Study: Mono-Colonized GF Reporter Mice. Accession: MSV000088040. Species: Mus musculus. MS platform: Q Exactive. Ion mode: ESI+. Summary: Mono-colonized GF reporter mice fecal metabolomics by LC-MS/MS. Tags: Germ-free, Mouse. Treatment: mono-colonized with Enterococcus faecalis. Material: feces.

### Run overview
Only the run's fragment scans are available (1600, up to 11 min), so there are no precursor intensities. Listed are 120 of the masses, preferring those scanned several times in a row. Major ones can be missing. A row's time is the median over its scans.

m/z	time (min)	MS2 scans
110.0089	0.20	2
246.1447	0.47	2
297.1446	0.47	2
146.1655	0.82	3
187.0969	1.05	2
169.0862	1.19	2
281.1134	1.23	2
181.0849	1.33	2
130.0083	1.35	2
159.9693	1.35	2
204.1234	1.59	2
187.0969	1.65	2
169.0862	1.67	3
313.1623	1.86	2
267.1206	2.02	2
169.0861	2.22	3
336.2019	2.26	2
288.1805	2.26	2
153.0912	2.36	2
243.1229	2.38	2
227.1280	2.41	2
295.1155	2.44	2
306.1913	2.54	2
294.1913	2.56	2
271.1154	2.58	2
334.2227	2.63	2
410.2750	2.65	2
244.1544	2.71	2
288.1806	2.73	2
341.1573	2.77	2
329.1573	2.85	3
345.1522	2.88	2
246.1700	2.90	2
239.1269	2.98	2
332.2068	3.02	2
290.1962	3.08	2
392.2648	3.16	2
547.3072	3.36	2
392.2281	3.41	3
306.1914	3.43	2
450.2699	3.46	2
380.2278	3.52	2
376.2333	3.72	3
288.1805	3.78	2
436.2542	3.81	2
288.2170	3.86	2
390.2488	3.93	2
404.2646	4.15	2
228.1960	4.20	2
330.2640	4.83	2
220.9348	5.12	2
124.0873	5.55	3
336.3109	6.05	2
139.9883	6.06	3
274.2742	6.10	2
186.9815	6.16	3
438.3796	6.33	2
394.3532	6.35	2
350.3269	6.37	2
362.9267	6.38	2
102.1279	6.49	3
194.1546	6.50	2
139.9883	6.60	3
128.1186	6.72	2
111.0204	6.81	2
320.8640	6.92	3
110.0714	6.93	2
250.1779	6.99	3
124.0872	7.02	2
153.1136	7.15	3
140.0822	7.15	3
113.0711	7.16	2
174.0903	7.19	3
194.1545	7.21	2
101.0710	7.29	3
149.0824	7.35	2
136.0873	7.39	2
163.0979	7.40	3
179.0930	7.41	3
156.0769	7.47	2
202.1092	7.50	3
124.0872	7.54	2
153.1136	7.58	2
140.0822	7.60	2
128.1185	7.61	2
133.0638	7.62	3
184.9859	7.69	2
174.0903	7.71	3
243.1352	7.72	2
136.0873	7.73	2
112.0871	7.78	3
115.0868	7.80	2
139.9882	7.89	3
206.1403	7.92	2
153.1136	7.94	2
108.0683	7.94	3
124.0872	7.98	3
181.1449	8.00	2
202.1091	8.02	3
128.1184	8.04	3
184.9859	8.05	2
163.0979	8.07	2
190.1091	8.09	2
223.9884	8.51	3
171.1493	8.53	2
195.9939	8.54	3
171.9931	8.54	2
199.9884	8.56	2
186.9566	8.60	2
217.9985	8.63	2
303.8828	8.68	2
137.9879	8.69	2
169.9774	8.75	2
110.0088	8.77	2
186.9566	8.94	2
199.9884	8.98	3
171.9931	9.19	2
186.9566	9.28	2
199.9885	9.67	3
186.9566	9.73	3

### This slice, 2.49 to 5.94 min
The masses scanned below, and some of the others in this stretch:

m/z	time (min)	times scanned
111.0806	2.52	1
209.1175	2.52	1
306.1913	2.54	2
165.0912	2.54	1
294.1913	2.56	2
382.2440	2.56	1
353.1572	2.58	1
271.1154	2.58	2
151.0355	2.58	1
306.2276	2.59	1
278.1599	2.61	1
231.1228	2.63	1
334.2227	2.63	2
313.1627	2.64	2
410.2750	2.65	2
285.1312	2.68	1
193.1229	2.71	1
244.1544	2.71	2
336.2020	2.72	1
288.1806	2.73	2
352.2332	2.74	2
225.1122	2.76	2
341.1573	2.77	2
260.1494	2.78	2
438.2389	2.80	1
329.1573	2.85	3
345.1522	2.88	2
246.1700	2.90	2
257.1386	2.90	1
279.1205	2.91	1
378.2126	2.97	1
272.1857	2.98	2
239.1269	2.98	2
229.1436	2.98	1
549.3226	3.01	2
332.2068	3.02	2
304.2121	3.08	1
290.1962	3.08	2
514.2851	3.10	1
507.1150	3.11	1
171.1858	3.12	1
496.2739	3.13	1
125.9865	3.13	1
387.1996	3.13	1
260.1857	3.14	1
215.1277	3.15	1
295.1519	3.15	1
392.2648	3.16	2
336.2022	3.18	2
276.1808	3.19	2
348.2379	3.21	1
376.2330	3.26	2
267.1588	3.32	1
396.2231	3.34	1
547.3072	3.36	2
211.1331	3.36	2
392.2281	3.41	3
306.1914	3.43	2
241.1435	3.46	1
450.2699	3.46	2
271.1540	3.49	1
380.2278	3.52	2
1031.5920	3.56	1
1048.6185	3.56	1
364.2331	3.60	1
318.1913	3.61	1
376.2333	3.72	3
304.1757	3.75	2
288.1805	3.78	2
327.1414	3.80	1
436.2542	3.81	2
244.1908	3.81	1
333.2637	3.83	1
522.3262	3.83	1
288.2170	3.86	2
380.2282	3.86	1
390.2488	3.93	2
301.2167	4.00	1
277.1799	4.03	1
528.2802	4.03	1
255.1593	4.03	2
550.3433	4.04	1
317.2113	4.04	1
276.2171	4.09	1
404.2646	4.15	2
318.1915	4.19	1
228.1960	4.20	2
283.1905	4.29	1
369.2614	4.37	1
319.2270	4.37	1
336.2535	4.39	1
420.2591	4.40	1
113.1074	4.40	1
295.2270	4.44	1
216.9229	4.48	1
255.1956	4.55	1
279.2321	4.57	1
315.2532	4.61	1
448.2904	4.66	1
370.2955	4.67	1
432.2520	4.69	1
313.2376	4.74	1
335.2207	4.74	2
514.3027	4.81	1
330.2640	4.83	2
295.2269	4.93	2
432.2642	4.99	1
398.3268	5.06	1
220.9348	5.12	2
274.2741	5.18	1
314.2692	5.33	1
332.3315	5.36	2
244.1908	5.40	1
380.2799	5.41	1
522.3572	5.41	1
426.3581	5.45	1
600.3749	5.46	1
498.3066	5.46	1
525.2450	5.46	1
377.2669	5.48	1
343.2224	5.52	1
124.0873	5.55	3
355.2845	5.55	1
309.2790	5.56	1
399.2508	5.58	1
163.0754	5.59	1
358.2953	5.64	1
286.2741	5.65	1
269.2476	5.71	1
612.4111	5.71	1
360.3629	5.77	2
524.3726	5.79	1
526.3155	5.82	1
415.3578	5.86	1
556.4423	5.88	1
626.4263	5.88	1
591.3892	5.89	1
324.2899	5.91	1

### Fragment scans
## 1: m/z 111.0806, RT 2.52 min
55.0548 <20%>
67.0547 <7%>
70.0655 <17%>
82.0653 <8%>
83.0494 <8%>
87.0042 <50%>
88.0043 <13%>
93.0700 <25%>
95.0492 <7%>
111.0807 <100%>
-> Precursor loses H2O to 93.0700, C2H4 to 83.0494. Low-mass fragments fit 93.0700 C7H9+, 83.0494 C5H7O+, 82.0653 C5H8N+, 70.0655 C4H8N+, 67.0547 C5H7+, 55.0548 C4H7+. No formula scored well. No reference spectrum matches.

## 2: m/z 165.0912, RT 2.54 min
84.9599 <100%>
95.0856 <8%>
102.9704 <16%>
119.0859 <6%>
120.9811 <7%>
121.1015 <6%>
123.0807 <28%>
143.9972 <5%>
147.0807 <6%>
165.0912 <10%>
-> Ion formula C10H13O2+; adduct and structure open. Some main peaks are unassigned, so the spectrum may be mixed.

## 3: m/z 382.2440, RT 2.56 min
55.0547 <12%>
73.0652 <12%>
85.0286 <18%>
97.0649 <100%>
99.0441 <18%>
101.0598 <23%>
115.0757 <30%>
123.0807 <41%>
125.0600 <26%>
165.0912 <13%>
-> Likely formula C17H32O8 ([M+NH4]+, ion C17H36NO8+).
Annotated peaks: 55.0547 C4H7+; 73.0652 C4H9O+; 85.0286 C4H5O2+; 97.0649 C6H9O+; 99.0441 C5H7O2+; 101.0598 C5H9O2+; 115.0757 C6H11O2+; 123.0807 C8H11O+; 125.0600 C7H9O2+; 165.0912 C10H13O2+

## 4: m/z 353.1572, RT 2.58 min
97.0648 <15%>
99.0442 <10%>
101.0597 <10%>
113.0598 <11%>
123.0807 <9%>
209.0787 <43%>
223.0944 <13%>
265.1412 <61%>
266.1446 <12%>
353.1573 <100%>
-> Best ion formula, uncertain: C16H26NaO7+.
Annotated peaks: 97.0648 C6H9O+; 99.0442 C5H7O2+; 101.0597 C5H9O2+; 113.0598 C6H9O2+; 123.0807 C8H11O+; 209.0787 C9H14NaO4+; 223.0944 C10H16NaO4+; 265.1412 C13H22NaO4+ loss of C3H4O3; 353.1573 C16H26NaO7+ (precursor)

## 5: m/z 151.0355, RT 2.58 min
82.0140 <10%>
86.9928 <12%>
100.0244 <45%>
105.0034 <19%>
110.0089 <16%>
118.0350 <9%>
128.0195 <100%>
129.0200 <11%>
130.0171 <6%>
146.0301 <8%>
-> Reads as magnesium adduct ion (MgC5H7N2O2+).

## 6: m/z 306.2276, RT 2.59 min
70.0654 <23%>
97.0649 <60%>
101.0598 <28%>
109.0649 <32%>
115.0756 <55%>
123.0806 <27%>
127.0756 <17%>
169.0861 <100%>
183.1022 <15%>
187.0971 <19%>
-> Best ion formula, uncertain: C15H32NO5+. This ion alone may not settle the call.
Annotated peaks: 97.0649 C6H9O+; 101.0598 C5H9O2+; 109.0649 C7H9O+; 115.0756 C6H11O2+; 123.0806 C8H11O+; 127.0756 C7H11O2+

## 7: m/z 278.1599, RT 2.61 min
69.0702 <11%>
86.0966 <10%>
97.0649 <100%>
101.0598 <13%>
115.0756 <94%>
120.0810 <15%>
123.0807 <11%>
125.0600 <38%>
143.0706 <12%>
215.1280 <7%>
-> Likely formula C12H20O6 ([M+NH4]+, ion C12H24NO6+). A better scan would help confirm this.
Annotated peaks: 69.0702 C5H9+; 97.0649 C6H9O+; 101.0598 C5H9O2+; 115.0756 C6H11O2+; 123.0807 C8H11O+; 125.0600 C7H9O2+; 143.0706 C7H11O3+; 215.1280 C11H19O4+ loss of CH5NO2

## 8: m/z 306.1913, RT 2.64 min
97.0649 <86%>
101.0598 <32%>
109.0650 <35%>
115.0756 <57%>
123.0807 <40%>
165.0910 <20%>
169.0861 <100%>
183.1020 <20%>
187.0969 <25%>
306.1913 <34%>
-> Best ion formula, uncertain: C14H28NO6+. This ion alone may not settle the call.
Annotated peaks: 97.0649 C6H9O+; 101.0598 C5H9O2+; 109.0650 C7H9O+; 115.0756 C6H11O2+; 123.0807 C8H11O+; 165.0910 C10H13O2+; 187.0969 C9H15O4+; 306.1913 C14H28NO6+ (precursor)

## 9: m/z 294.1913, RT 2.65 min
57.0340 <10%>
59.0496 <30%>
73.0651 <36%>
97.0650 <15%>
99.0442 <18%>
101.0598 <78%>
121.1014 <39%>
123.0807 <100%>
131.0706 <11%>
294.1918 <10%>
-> Likely formula C13H24O6 ([M+NH4]+, ion C13H28NO6+).
Annotated peaks: 57.0340 C3H5O+; 59.0496 C3H7O+; 73.0651 C4H9O+; 97.0650 C6H9O+; 99.0442 C5H7O2+; 101.0598 C5H9O2+; 121.1014 C9H13+; 123.0807 C8H11O+; 131.0706 C6H11O3+; 294.1918 C13H28NO6+ (precursor)

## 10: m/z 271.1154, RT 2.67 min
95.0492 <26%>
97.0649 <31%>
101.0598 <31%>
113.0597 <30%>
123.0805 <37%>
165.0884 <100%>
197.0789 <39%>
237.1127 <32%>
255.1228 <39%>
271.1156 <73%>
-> Likely formula C11H20O6 ([M+Na]+, ion C11H20NaO6+). A better scan would help confirm this.
Annotated peaks: 95.0492 C6H7O+; 97.0649 C6H9O+; 101.0598 C5H9O2+; 113.0597 C6H9O2+; 123.0805 C8H11O+; 165.0884 C8H14NaO2+; 197.0789 C8H14NaO4+ loss of C3H6O2; 271.1156 C11H20NaO6+ (precursor)

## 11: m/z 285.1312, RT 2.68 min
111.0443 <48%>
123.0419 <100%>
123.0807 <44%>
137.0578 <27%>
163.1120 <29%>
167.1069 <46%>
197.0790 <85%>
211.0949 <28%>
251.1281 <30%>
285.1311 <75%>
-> Best ion formula, uncertain: C12H22NaO6+.
Annotated peaks: 111.0443 C6H7O2+; 123.0419 C5H8NaO2+; 123.0807 C8H11O+; 137.0578 C6H10NaO2+; 163.1120 C11H15O+; 167.1069 C10H15O2+; 197.0790 C8H14NaO4+ loss of C4H8O2; 211.0949 C9H16NaO4+ loss of C3H6O2; 285.1311 C12H22NaO6+ (precursor)

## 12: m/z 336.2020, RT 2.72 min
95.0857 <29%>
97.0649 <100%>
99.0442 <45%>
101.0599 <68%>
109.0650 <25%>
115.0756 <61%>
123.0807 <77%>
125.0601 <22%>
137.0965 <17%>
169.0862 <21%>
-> Likely formula C15H26O7 ([M+NH4]+, ion C15H30NO7+).
Annotated peaks: 95.0857 C7H11+; 97.0649 C6H9O+; 99.0442 C5H7O2+; 101.0599 C5H9O2+; 109.0650 C7H9O+; 115.0756 C6H11O2+; 123.0807 C8H11O+; 125.0601 C7H9O2+; 137.0965 C9H13O+; 169.0862 C9H13O3+

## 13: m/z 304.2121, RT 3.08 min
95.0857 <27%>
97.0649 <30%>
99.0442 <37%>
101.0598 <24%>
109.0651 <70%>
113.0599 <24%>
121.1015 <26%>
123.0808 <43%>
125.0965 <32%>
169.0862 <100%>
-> Best ion formula, uncertain: C15H30NO5+. A better scan would help confirm this.
Annotated peaks: 95.0857 C7H11+; 97.0649 C6H9O+; 99.0442 C5H7O2+; 101.0598 C5H9O2+; 109.0651 C7H9O+; 113.0599 C6H9O2+; 121.1015 C9H13+; 123.0808 C8H11O+; 125.0965 C8H13O+

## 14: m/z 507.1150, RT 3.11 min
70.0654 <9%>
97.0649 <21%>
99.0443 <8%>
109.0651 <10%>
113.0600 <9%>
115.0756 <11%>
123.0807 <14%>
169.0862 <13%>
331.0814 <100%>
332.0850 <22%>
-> [M+H]+ of C23H22O13; probably 7-GlcA tricin, COc1cc(-c2cc(=O)c3c(O)cc(OC4OC(C(=O)O)C(O)C(O)C4O)cc3o2)cc(OC)c1O or a near isomer.
Structure candidates for C23H22O13 [M+H]+, most likely first: 23% 7-GlcA tricin, COc1cc(-c2cc(=O)c3c(O)cc(OC4OC(C(=O)O)C(O)C(O)C4O)cc3o2)cc(OC)c1O; 77% not listed
Annotated peaks: 97.0649 C6H9O+; 99.0443 C5H7O2+; 109.0651 C7H9O+; 113.0600 C6H9O2+; 115.0756 C6H11O2+; 123.0807 C8H11O+; 169.0862 C9H13O3+; 331.0814 C17H15O7+

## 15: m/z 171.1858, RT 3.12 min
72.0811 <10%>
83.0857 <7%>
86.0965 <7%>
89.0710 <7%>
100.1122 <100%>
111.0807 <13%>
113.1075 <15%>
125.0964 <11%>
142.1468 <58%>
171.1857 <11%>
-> Likely formula C10H22N2 ([M+H]+, ion C10H23N2+).
Structure candidates for C10H22N2 [M+H]+, most likely first: 17% N,N,N',N'-tetraethylethene-1,2-diamine, CCN(C=CN(CC)CC)CC; 83% not listed
Annotated peaks: 72.0811 C4H10N+ loss of C6H13N; 83.0857 C6H11+ loss of C4H12N2; 86.0965 C5H12N+ loss of C5H11N; 100.1122 C6H14N+ loss of C4H9N; 113.1075 C6H13N2+ loss of C4H10; 171.1857 C10H23N2+ (precursor)

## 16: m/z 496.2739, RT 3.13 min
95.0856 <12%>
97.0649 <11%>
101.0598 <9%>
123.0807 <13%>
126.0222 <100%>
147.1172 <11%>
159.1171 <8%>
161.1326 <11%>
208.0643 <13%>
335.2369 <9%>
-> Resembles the [M+H-2H2O]+ spectrum of taurohyocholic acid (CC(CCC(=O)NCCS(=O)(=O)O)C1CCC2C3C(O)C(O)C4CC(O)CCC4(C)C3CCC12C, m/z 480.2778); the precursor differs by +O. Ion formula C26H42NO6S+. The scaffold is a hypothesis.
Annotated peaks: 95.0856 C7H11+; 97.0649 C6H9O+; 101.0598 C5H9O2+; 123.0807 C8H11O+; 126.0222 C2H8NO3S+; 147.1172 C11H15+; 159.1171 C12H15+; 161.1326 C12H17+; 208.0643 C7H14NO4S+; 335.2369 C24H31O+

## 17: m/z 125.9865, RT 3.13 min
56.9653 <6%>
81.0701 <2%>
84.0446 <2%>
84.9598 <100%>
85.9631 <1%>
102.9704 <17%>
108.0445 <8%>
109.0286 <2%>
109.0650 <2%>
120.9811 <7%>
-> Reads as calcium adduct ion (CaC3H4NO2+).

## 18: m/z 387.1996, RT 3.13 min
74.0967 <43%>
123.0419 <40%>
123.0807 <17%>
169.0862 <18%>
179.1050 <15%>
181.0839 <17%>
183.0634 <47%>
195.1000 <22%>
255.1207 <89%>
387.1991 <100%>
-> Best ion formula, uncertain: C17H32NaO8+.
Annotated peaks: 123.0419 C5H8NaO2+; 123.0807 C8H11O+; 169.0862 C9H13O3+; 179.1050 C9H16NaO2+; 181.0839 C8H14NaO3+; 183.0634 C7H12NaO4+; 195.1000 C9H16NaO3+; 255.1207 C11H20NaO5+; 387.1991 C17H32NaO8+ (precursor)

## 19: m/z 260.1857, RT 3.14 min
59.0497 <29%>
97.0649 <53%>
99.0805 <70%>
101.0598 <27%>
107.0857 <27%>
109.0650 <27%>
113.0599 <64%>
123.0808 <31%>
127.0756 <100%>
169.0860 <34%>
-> Likely formula C13H22O4 ([M+NH4]+, ion C13H26NO4+).
Annotated peaks: 59.0497 C3H7O+; 97.0649 C6H9O+; 99.0805 C6H11O+; 101.0598 C5H9O2+; 107.0857 C8H11+; 109.0650 C7H9O+; 113.0599 C6H9O2+; 123.0808 C8H11O+; 127.0756 C7H11O2+

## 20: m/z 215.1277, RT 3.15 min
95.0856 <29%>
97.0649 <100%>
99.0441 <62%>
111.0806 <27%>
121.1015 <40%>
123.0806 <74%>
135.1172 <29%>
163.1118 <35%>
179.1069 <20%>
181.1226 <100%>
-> Likely formula C11H18O4 ([M+H]+, ion C11H19O4+).
Annotated peaks: 95.0856 C7H11+; 97.0649 C6H9O+; 99.0441 C5H7O2+; 111.0806 C7H11O+; 121.1015 C9H13+ loss of C2H6O4; 123.0806 C8H11O+ loss of C3H8O3; 135.1172 C10H15+ loss of CH4O4; 179.1069 C11H15O2+ loss of 2 H2O

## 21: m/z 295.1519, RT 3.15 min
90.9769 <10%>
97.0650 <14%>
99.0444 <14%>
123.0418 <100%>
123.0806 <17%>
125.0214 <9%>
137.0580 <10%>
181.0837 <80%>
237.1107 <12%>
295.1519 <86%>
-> Likely formula C14H24O5 ([M+Na]+, ion C14H24NaO5+).
Annotated peaks: 97.0650 C6H9O+; 99.0444 C5H7O2+; 123.0418 C5H8NaO2+; 123.0806 C8H11O+; 125.0214 C4H6NaO3+; 137.0580 C6H10NaO2+; 181.0837 C8H14NaO3+; 237.1107 C11H18NaO4+ loss of C3H6O; 295.1519 C14H24NaO5+ (precursor)

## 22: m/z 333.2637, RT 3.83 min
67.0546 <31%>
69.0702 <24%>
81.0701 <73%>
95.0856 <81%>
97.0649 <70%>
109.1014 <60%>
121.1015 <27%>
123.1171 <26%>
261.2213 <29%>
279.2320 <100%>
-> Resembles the [M+H]+ spectrum of 8-hydroxy-8-(3-octyloxiran-2-yl)octanoic acid (CCCCCCCCC1OC1C(O)CCCCCCC(=O)O, m/z 315.2530); the precursor differs by +H2O. Ion formula C18H37O5+. The link is tentative.
Annotated peaks: 81.0701 C6H9+; 95.0856 C7H11+; 97.0649 C6H9O+; 109.1014 C8H13+; 121.1015 C9H13+; 123.1171 C9H15+; 261.2213 C18H29O+; 279.2320 C18H31O2+ loss of 3 H2O

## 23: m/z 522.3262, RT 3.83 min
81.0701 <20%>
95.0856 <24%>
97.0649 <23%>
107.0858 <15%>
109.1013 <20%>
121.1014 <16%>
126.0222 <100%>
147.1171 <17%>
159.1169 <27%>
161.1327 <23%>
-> Ion formula C29H48NO5S+; adduct and structure open. Likely class: Steroids and steroid derivatives.
Annotated peaks: 81.0701 C6H9+; 95.0856 C7H11+; 97.0649 C6H9O+; 107.0858 C8H11+; 109.1013 C8H13+; 121.1014 C9H13+; 126.0222 C2H8NO3S+; 147.1171 C11H15+; 159.1169 C12H15+; 161.1327 C12H17+

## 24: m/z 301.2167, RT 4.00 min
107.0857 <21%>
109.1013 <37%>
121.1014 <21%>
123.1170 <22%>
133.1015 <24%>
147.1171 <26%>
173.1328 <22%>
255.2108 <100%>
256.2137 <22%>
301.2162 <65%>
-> Ion formula C20H29O2+; adduct and structure open.
Annotated peaks: 107.0857 C8H11+; 109.1013 C8H13+; 121.1014 C9H13+; 123.1170 C9H15+; 133.1015 C10H13+; 147.1171 C11H15+; 173.1328 C13H17+; 255.2108 C19H27+ loss of CH2O2; 301.2162 C20H29O2+ (precursor)

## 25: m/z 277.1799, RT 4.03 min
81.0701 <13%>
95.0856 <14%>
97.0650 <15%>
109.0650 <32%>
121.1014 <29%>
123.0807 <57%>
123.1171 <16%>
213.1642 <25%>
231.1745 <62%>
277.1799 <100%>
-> Ion formula C17H25O3+; adduct and structure open.
Annotated peaks: 81.0701 C6H9+; 95.0856 C7H11+; 97.0650 C6H9O+; 109.0650 C7H9O+; 121.1014 C9H13+; 123.0807 C8H11O+; 123.1171 C9H15+; 213.1642 C16H21+ loss of CH2O2 + H2O; 231.1745 C16H23O+ loss of CH2O2; 277.1799 C17H25O3+ (precursor)

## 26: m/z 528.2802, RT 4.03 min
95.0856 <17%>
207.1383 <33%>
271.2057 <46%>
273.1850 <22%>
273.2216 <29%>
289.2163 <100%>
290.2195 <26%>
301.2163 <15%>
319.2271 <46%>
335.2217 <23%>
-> Likely formula C26H38O10 ([M+NH4]+, ion C26H42NO10+).
Annotated peaks: 95.0856 C7H11+; 207.1383 C13H19O2+; 271.2057 C19H27O+; 273.1850 C18H25O2+; 273.2216 C19H29O+; 289.2163 C19H29O2+; 301.2163 C20H29O2+; 319.2271 C20H31O3+; 335.2217 C20H31O4+

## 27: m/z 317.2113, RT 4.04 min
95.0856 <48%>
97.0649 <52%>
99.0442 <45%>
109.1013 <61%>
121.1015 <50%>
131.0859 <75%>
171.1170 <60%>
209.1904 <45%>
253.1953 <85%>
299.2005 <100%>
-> Ion formula C20H29O3+; adduct and structure open.
Annotated peaks: 95.0856 C7H11+; 97.0649 C6H9O+; 99.0442 C5H7O2+; 109.1013 C8H13+; 121.1015 C9H13+; 131.0859 C10H11+; 171.1170 C13H15+; 209.1904 C14H25O+; 253.1953 C19H25+ loss of CH2O2 + H2O; 299.2005 C20H27O2+ loss of H2O

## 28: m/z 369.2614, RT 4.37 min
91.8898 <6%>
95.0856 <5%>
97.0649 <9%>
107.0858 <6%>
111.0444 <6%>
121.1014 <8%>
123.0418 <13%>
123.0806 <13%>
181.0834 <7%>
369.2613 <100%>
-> Likely formula C19H38O5 ([M+Na]+, ion C19H38NaO5+). Likely class: Fatty Acyls. This ion alone may not settle the call.
Annotated peaks: 95.0856 C7H11+; 97.0649 C6H9O+; 107.0858 C8H11+; 111.0444 C6H7O2+; 121.1014 C9H13+; 123.0418 C5H8NaO2+; 123.0806 C8H11O+; 181.0834 C8H14NaO3+; 369.2613 C19H38NaO5+ (precursor)

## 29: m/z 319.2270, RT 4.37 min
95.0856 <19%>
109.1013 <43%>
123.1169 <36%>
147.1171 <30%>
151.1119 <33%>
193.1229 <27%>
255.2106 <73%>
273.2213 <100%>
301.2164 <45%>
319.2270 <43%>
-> Ion formula C20H31O3+; adduct and structure open. Likely class: Prenol lipids.
Annotated peaks: 95.0856 C7H11+; 109.1013 C8H13+; 123.1169 C9H15+; 147.1171 C11H15+; 151.1119 C10H15O+; 193.1229 C12H17O2+; 255.2106 C19H27+ loss of CH2O2 + H2O; 273.2213 C19H29O+ loss of CH2O2; 301.2164 C20H29O2+ loss of H2O; 319.2270 C20H31O3+ (precursor)

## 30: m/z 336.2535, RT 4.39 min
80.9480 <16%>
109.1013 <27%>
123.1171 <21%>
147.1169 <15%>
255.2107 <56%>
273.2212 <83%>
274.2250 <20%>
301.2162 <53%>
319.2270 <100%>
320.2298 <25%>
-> Ion formula C20H34NO3+; adduct and structure open.
Annotated peaks: 109.1013 C8H13+; 123.1171 C9H15+; 147.1169 C11H15+; 255.2107 C19H27+; 273.2212 C19H29O+ loss of CH5NO2; 301.2162 C20H29O2+ loss of H2O + NH3; 319.2270 C20H31O3+ loss of NH3

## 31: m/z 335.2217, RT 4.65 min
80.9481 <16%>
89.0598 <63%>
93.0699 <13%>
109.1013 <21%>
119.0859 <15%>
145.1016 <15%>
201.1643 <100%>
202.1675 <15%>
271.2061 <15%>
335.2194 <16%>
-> Likely formula C20H30O4 ([M+H]+, ion C20H31O4+).
Structure candidates for C20H30O4 [M+H]+, most likely first: 8% CC(C)C1(O)C=C2C(=O)CC3C(C)(C(=O)O)CCCC3(C)C2CC1; 4% CC1(C(=O)O)CCCC2(C)C3CC4OC(C)(C)C4(O)C=C3CCC12; 88% not listed
Annotated peaks: 93.0699 C7H9+; 109.1013 C8H13+; 119.0859 C9H11+; 145.1016 C11H13+; 201.1643 C15H21+; 271.2061 C19H27O+ loss of CH2O2 + H2O; 335.2194 C20H31O4+ (precursor)

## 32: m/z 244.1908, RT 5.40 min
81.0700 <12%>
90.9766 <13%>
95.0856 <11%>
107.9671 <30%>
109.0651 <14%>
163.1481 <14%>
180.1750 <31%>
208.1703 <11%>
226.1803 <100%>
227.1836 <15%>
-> Likely formula C13H25NO3 ([M+H]+, ion C13H26NO3+). Likely class: Fatty Acyls.
Structure candidates for C13H25NO3 [M+H]+, most likely first: 13% 13-amino-13-oxotridecanoic acid, NC(=O)CCCCCCCCCCCC(=O)O (in silico); 5% N-Undecanoylglycine, CCCCCCCCCCC(=O)NCC(=O)O; 82% not listed
Annotated peaks: 81.0700 C6H9+; 95.0856 C7H11+; 109.0651 C7H9O+; 163.1481 C12H19+; 180.1750 C12H22N+ loss of CH2O2 + H2O; 208.1703 C13H22NO+ loss of 2 H2O; 226.1803 C13H24NO2+ loss of H2O

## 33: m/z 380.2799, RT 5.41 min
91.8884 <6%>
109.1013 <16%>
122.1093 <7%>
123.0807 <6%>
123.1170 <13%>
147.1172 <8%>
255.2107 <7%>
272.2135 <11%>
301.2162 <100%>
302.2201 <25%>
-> Ion formula C22H38NO4+; adduct and structure open.
Annotated peaks: 109.1013 C8H13+; 123.0807 C8H11O+; 123.1170 C9H15+; 147.1172 C11H15+; 255.2107 C19H27+; 272.2135 C19H28O+•; 301.2162 C20H29O2+

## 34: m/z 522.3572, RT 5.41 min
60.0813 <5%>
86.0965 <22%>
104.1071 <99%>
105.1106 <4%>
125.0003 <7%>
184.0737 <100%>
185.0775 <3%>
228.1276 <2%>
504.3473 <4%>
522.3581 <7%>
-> [M+H]+ of LPC 18:1, C26H52NO7P (rule-based lipid annotation). Double-bond position and branching are not determined.
Annotated peaks: 60.0813 C3H10N+; 86.0965 C5H12N+; 104.1071 C5H14NO+; 125.0003 C2H6O4P+; 184.0737 C5H15NO4P+; 522.3581 C26H53NO7P+ (precursor)

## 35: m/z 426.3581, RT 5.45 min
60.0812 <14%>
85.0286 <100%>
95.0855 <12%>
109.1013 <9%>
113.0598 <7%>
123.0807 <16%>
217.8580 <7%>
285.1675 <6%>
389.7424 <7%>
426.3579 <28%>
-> Ion formula C25H48NO4+; adduct and structure open. Likely class: Fatty Acyls.
Annotated peaks: 60.0812 C3H10N+; 85.0286 C4H5O2+; 95.0855 C7H11+; 109.1013 C8H13+; 113.0598 C6H9O2+; 123.0807 C8H11O+; 426.3579 C25H48NO4+ (precursor)

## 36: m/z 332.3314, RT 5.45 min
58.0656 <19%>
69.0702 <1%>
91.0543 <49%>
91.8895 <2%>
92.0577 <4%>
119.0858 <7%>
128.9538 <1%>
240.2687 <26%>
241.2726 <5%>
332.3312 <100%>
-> Benzyl-dimethyl-tetradecylammonium, CCCCCCCCCCCCCC[N+](C)(C)Cc1ccccc1 or a close isomer (C23H42N, [M]+). Likely class: Benzene and substituted derivatives.
Annotated peaks: 58.0656 C3H8N+; 91.0543 C7H7+; 119.0858 C9H11+; 240.2687 C16H34N+ loss of C7H8; 332.3312 C23H42N+ (precursor)

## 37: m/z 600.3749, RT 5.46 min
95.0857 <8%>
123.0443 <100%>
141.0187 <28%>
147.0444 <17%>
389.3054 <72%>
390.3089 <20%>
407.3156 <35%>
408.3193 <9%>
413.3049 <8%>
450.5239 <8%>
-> Likely formula C31H50O10 ([M+NH4]+, ion C31H54NO10+).
Annotated peaks: 95.0857 C7H11+; 123.0443 C7H7O2+; 141.0187 C6H5O4+; 147.0444 C9H7O2+; 389.3054 C25H41O3+; 407.3156 C25H43O4+

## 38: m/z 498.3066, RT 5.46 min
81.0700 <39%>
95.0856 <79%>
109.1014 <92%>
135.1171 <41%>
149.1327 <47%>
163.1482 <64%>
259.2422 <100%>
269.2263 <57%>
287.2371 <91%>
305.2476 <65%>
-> Likely formula C26H40O8 ([M+NH4]+, ion C26H44NO8+).
Annotated peaks: 81.0700 C6H9+; 95.0856 C7H11+; 109.1014 C8H13+; 135.1171 C10H15+; 149.1327 C11H17+; 163.1482 C12H19+; 259.2422 C19H31+; 269.2263 C20H29+; 287.2371 C20H31O+; 305.2476 C20H33O2+

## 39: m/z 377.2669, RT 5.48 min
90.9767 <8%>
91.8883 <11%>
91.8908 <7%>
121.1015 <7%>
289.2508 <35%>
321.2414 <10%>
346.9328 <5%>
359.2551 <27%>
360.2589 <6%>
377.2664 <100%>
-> Ion formula C21H38NaO4+; adduct and structure open.
Structure candidates for C21H38O4 [M+Na]+, most likely first: 36% Rioprostil, CCCCC(C)(O)CC=CC1C(O)CC(=O)C1CCCCCCCO; 4% Prostaglandin F2-alpha Alcohol methyl ether, CCCCCC(O)C=CC1C(O)CC(O)C1CC=CCCCCOC; 60% not listed
Annotated peaks: 121.1015 C9H13+; 289.2508 C18H34NaO+ loss of C3H4O3; 359.2551 C21H36NaO3+ loss of H2O; 377.2664 C21H38NaO4+ (precursor)

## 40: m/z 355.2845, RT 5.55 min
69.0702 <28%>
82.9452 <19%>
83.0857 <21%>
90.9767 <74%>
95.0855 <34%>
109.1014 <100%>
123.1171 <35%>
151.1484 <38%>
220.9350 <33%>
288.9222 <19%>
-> Likely formula C21H38O4 ([M+H]+, ion C21H39O4+).
Annotated peaks: 69.0702 C5H9+; 83.0857 C6H11+; 95.0855 C7H11+; 109.1014 C8H13+; 123.1171 C9H15+; 151.1484 C11H19+

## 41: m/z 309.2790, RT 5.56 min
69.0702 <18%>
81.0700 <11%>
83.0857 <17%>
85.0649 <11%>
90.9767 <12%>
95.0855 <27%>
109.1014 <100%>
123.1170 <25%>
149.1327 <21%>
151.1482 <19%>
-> Ion formula C20H37O2+; adduct and structure open.
Annotated peaks: 69.0702 C5H9+; 81.0700 C6H9+; 83.0857 C6H11+; 85.0649 C5H9O+; 95.0855 C7H11+; 109.1014 C8H13+; 123.1170 C9H15+; 149.1327 C11H17+; 151.1482 C11H19+

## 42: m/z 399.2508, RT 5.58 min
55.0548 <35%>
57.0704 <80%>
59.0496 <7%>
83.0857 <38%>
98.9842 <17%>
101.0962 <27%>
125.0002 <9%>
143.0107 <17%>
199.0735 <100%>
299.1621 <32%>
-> C18H39O7P, seen as [M+H]+; assigned to Tri(butoxyethyl)phosphate, CCCCOCCOP(=O)(OCCOCCCC)OCCOCCCC. Likely class: Organic phosphoric acids and derivatives.
Structure candidates for C18H39O7P [M+H]+, most likely first: 95% Tri(butoxyethyl)phosphate, CCCCOCCOP(=O)(OCCOCCCC)OCCOCCCC; 5% not listed
Annotated peaks: 55.0548 C4H7+; 57.0704 C4H9+ (*CCCC); 59.0496 C3H7O+; 83.0857 C6H11+; 98.9842 H4O4P+; 101.0962 C6H13O+ (*CCOCCCC); 125.0002 C2H6O4P+; 143.0107 C2H8O5P+; 199.0735 C6H16O5P+; 299.1621 C12H28O6P+ (*OP(=O)(OCCOCCCC)OCCOCCCC)

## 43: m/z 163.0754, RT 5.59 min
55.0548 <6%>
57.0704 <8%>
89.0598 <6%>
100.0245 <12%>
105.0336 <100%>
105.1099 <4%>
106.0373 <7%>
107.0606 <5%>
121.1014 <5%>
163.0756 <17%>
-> Ion formula C10H11O2+; adduct and structure open. Possibly formed in the source.
Annotated peaks: 55.0548 C4H7+; 105.0336 C7H5O+ loss of C3H6O; 163.0756 C10H11O2+ (precursor)

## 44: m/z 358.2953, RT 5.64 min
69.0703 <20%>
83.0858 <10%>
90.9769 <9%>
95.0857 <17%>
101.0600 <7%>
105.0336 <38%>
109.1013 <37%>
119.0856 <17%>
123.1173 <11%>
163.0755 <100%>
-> Likely formula C20H36O4 ([M+NH4]+, ion C20H40NO4+).
Annotated peaks: 69.0703 C5H9+; 83.0858 C6H11+; 95.0857 C7H11+; 101.0600 C5H9O2+; 105.0336 C7H5O+; 109.1013 C8H13+; 119.0856 C9H11+; 123.1173 C9H15+; 163.0755 C10H11O2+

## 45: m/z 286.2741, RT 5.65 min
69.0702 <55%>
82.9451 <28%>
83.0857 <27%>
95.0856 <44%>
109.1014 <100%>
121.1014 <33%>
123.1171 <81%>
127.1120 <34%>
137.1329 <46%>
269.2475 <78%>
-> Likely formula C17H32O2 ([M+NH4]+, ion C17H36NO2+).
Annotated peaks: 69.0702 C5H9+; 83.0857 C6H11+; 95.0856 C7H11+; 109.1014 C8H13+; 121.1014 C9H13+; 123.1171 C9H15+; 127.1120 C8H15O+; 137.1329 C10H17+; 269.2475 C17H33O2+ loss of NH3

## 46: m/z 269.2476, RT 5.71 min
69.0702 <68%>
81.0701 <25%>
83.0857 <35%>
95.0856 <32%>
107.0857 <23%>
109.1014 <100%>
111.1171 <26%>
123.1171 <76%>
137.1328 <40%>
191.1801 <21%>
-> Comes out with scan 45, and the two masses fit one molecule, C17H32O2, as [M+NH4]+ there and [M+H]+ here. The ion is then C17H33O2+.
Annotated peaks: 69.0702 C5H9+; 81.0701 C6H9+; 83.0857 C6H11+; 95.0856 C7H11+; 107.0857 C8H11+; 109.1014 C8H13+; 111.1171 C8H15+; 123.1171 C9H15+; 137.1328 C10H17+; 191.1801 C14H23+

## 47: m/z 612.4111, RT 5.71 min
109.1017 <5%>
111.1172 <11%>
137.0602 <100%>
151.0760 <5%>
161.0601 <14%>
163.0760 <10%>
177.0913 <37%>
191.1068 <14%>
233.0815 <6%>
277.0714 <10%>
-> Likely formula C33H54O9 ([M+NH4]+, ion C33H58NO9+). Likely class: Prenol lipids.
Annotated peaks: 109.1017 C8H13+; 111.1172 C8H15+; 137.0602 C8H9O2+; 151.0760 C9H11O2+; 161.0601 C10H9O2+; 163.0760 C10H11O2+; 177.0913 C11H13O2+; 191.1068 C12H15O2+; 233.0815 C13H13O4+; 277.0714 C14H13O6+

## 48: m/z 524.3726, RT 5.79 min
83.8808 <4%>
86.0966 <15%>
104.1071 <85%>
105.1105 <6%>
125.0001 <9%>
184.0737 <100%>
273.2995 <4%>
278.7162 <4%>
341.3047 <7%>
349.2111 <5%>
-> [M+H]+ of LPC 18:0, C26H54NO7P (rule-based lipid annotation).
Annotated peaks: 86.0966 C5H12N+; 104.1071 C5H14NO+; 125.0001 C2H6O4P+; 184.0737 C5H15NO4P+; 341.3047 C21H41O3+

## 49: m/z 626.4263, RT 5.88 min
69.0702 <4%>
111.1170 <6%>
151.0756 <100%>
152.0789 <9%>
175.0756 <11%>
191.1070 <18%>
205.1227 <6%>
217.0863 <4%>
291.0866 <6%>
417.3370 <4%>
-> Likely formula C34H56O9 ([M+NH4]+, ion C34H60NO9+). Likely class: Prenol lipids.
Annotated peaks: 69.0702 C5H9+; 111.1170 C8H15+; 151.0756 C9H11O2+; 175.0756 C11H11O2+; 191.1070 C12H15O2+; 205.1227 C13H17O2+; 217.0863 C13H13O3+; 291.0866 C15H15O6+; 417.3370 C27H45O3+

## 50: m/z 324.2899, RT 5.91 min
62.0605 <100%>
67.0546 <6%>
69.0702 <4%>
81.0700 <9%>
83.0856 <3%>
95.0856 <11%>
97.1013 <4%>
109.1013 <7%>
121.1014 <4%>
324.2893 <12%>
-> [M+H]+ of NAE 18:2, C20H37NO2.
Annotated peaks: 62.0605 C2H8NO+; 67.0546 C5H7+; 81.0700 C6H9+; 95.0856 C7H11+; 109.1013 C8H13+; 324.2893 C20H38NO2+ (precursor)

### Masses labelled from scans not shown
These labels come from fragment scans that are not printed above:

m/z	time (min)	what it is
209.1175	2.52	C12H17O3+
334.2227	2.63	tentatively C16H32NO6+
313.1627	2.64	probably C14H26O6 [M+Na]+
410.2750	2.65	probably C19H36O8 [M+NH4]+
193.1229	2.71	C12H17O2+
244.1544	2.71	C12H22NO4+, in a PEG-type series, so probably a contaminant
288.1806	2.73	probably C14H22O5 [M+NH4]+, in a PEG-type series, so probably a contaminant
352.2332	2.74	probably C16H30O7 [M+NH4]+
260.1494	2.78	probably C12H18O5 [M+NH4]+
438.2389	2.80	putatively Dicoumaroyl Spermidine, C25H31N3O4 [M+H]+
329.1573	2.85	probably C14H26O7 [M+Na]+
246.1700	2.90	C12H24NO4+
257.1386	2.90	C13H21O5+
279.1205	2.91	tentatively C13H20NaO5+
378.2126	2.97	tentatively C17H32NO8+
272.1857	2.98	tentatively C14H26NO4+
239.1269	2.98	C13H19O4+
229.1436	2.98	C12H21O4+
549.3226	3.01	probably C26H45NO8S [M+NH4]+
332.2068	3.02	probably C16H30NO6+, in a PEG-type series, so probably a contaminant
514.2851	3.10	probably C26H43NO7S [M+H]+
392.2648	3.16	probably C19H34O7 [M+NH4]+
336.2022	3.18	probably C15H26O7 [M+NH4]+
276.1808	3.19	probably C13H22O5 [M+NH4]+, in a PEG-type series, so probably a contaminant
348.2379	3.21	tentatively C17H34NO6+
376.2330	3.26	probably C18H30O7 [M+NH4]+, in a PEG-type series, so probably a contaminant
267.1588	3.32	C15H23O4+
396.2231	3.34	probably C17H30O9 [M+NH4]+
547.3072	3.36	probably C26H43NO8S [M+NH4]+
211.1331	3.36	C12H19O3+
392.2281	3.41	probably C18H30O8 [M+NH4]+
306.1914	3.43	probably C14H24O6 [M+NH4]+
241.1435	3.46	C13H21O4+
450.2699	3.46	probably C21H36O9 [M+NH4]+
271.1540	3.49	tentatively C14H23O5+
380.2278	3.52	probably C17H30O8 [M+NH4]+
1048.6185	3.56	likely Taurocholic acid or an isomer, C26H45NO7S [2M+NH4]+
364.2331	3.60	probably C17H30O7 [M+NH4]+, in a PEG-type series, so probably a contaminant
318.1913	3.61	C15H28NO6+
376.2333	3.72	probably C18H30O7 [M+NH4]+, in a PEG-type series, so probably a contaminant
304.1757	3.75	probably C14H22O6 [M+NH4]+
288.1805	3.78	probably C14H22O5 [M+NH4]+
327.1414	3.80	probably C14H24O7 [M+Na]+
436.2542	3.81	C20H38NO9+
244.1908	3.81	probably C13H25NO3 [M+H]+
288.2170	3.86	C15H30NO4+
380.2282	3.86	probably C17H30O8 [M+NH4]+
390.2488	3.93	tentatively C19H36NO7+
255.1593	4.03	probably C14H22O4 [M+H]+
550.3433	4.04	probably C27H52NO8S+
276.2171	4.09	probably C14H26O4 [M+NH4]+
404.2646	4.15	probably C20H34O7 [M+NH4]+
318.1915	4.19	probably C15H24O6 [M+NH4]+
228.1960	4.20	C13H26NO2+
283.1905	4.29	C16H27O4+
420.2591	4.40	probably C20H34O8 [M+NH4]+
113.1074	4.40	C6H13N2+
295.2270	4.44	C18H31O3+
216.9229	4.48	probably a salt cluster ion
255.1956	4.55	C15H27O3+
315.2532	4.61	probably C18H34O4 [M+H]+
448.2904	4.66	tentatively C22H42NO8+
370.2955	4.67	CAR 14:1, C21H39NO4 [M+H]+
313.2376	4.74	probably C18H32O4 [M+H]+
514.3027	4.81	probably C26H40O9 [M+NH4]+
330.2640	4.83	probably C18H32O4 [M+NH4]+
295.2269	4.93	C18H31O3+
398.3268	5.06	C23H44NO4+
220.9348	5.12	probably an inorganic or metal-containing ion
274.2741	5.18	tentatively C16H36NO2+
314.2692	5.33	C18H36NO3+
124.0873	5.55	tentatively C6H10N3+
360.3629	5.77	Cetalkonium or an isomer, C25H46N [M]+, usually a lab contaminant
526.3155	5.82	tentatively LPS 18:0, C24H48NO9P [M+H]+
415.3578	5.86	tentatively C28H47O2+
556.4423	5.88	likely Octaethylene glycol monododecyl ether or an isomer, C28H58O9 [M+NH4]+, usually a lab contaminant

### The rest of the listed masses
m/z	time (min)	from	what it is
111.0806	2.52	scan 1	unassigned
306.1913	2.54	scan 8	tentatively C14H28NO6+
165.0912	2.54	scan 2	probably C10H13O2+ (the spectrum may be mixed)
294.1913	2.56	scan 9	probably C13H24O6 [M+NH4]+
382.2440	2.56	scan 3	probably C17H32O8 [M+NH4]+
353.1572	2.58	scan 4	tentatively C16H26NaO7+
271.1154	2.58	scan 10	probably C11H20O6 [M+Na]+
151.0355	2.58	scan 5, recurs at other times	probably a magnesium adduct ion (perhaps background, or a peak's tail)
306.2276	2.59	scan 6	tentatively C15H32NO5+
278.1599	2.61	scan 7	probably C12H20O6 [M+NH4]+
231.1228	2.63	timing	probably [M+H-H2O]+ of the molecule that gives 271.1154 (C11H20O6)
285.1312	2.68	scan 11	tentatively C12H22NaO6+
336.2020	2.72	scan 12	probably C15H26O7 [M+NH4]+
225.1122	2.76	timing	probably [M+H-H2O]+ of the molecule that gives 260.1494 (C12H18O5)
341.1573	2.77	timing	probably [M+Na]+ of the molecule that gives 336.2020 (C15H26O7)
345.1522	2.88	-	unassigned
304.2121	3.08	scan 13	tentatively C15H30NO5+
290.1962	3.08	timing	probably [M+NH4]+ of the molecule that gives 295.1519 (C14H24O5)
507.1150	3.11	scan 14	likely 7-GlcA tricin or an isomer, C23H22O13 [M+H]+
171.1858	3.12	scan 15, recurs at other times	probably C10H22N2 [M+H]+ (perhaps background, or a peak's tail)
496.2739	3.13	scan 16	C26H42NO6S+
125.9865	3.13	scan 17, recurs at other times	probably a calcium adduct ion (perhaps background, or a peak's tail)
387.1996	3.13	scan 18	tentatively C17H32NaO8+
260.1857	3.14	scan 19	probably C13H22O4 [M+NH4]+
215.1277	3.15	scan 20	probably C11H18O4 [M+H]+
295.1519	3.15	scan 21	probably C14H24O5 [M+Na]+
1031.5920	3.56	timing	probably [2M+H]+ of the molecule that gives 1048.6185 (likely Taurocholic acid or an isomer)
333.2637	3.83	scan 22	C18H37O5+
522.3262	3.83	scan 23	C29H48NO5S+
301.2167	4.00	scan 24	C20H29O2+
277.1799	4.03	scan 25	C17H25O3+
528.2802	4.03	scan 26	probably C26H38O10 [M+NH4]+
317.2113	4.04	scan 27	C20H29O3+
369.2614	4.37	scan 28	probably C19H38O5 [M+Na]+
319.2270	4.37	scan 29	C20H31O3+
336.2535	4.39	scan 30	C20H34NO3+
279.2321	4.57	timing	probably [M+H-2H2O]+ of the molecule that gives 315.2532 (C18H34O4)
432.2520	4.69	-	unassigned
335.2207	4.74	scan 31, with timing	probably C20H30O4 [M+H]+, though it may just be [M+Na]+ of the molecule that gives 313.2376 (C18H32O4)
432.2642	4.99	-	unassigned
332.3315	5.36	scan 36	Benzyl-dimethyl-tetradecylammonium or an isomer, C23H42N [M]+, usually a lab contaminant
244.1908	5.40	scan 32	probably C13H25NO3 [M+H]+
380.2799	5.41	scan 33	C22H38NO4+
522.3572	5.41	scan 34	LPC 18:1, C26H52NO7P [M+H]+
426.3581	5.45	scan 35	C25H48NO4+
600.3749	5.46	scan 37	probably C31H50O10 [M+NH4]+
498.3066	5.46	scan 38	probably C26H40O8 [M+NH4]+
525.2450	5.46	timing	probably [M+2Na-H]+ of the molecule that gives 498.3066 (C26H40O8)
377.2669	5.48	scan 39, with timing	probably [M+Na]+ of the molecule that gives 355.2845 (C21H38O4)
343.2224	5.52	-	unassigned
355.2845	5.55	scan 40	probably C21H38O4 [M+H]+
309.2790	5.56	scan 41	C20H37O2+
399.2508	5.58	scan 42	Tri(butoxyethyl)phosphate, C18H39O7P [M+H]+, usually a lab contaminant
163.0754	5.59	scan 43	C10H11O2+
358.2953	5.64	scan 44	probably C20H36O4 [M+NH4]+
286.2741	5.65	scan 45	probably C17H32O2 [M+NH4]+
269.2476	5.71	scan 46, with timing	probably [M+H]+ of the molecule that gives 286.2741 (C17H32O2)
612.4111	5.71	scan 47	probably C33H54O9 [M+NH4]+
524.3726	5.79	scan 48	LPC 18:0, C26H54NO7P [M+H]+
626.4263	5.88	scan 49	probably C34H56O9 [M+NH4]+
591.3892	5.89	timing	probably [M+H-H2O]+ of the molecule that gives 626.4263 (C34H56O9)
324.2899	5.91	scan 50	NAE 18:2, C20H37NO2 [M+H]+

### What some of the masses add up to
- At 2.58 min, 2 masses probably come from one molecule, C11H20O6: 271.1154 [M+Na]+ and 231.1228 [M+H-H2O]+.
- At 2.72 min, 2 masses probably come from one molecule, C15H26O7: 336.2020 [M+NH4]+ and 341.1573 [M+Na]+.
- At 2.78 min, 2 masses probably come from one molecule, C12H18O5: 260.1494 [M+NH4]+ and 225.1122 [M+H-H2O]+.
- At 3.15 min, 2 masses probably come from one molecule, C14H24O5: 295.1519 [M+Na]+ and 290.1962 [M+NH4]+.
- At 3.56 min, 2 masses probably come from one molecule, likely Taurocholic acid or an isomer (C26H45NO7S): 1048.6185 [2M+NH4]+ and 1031.5920 [2M+H]+.
- At 4.61 min, 2 masses probably come from one molecule, C18H34O4: 315.2532 [M+H]+ and 279.2321 [M+H-2H2O]+.
- At 5.46 min, 2 masses probably come from one molecule, C26H40O8: 498.3066 [M+NH4]+ and 525.2450 [M+2Na-H]+.
- At 5.55 min, 2 masses probably come from one molecule, C21H38O4: 355.2845 [M+H]+ and 377.2669 [M+Na]+.
- At 5.65 min, 2 masses probably come from one molecule, C17H32O2: 286.2741 [M+NH4]+ and 269.2476 [M+H]+.
- At 5.88 min, 2 masses probably come from one molecule, C34H56O9: 626.4263 [M+NH4]+ and 591.3892 [M+H-H2O]+.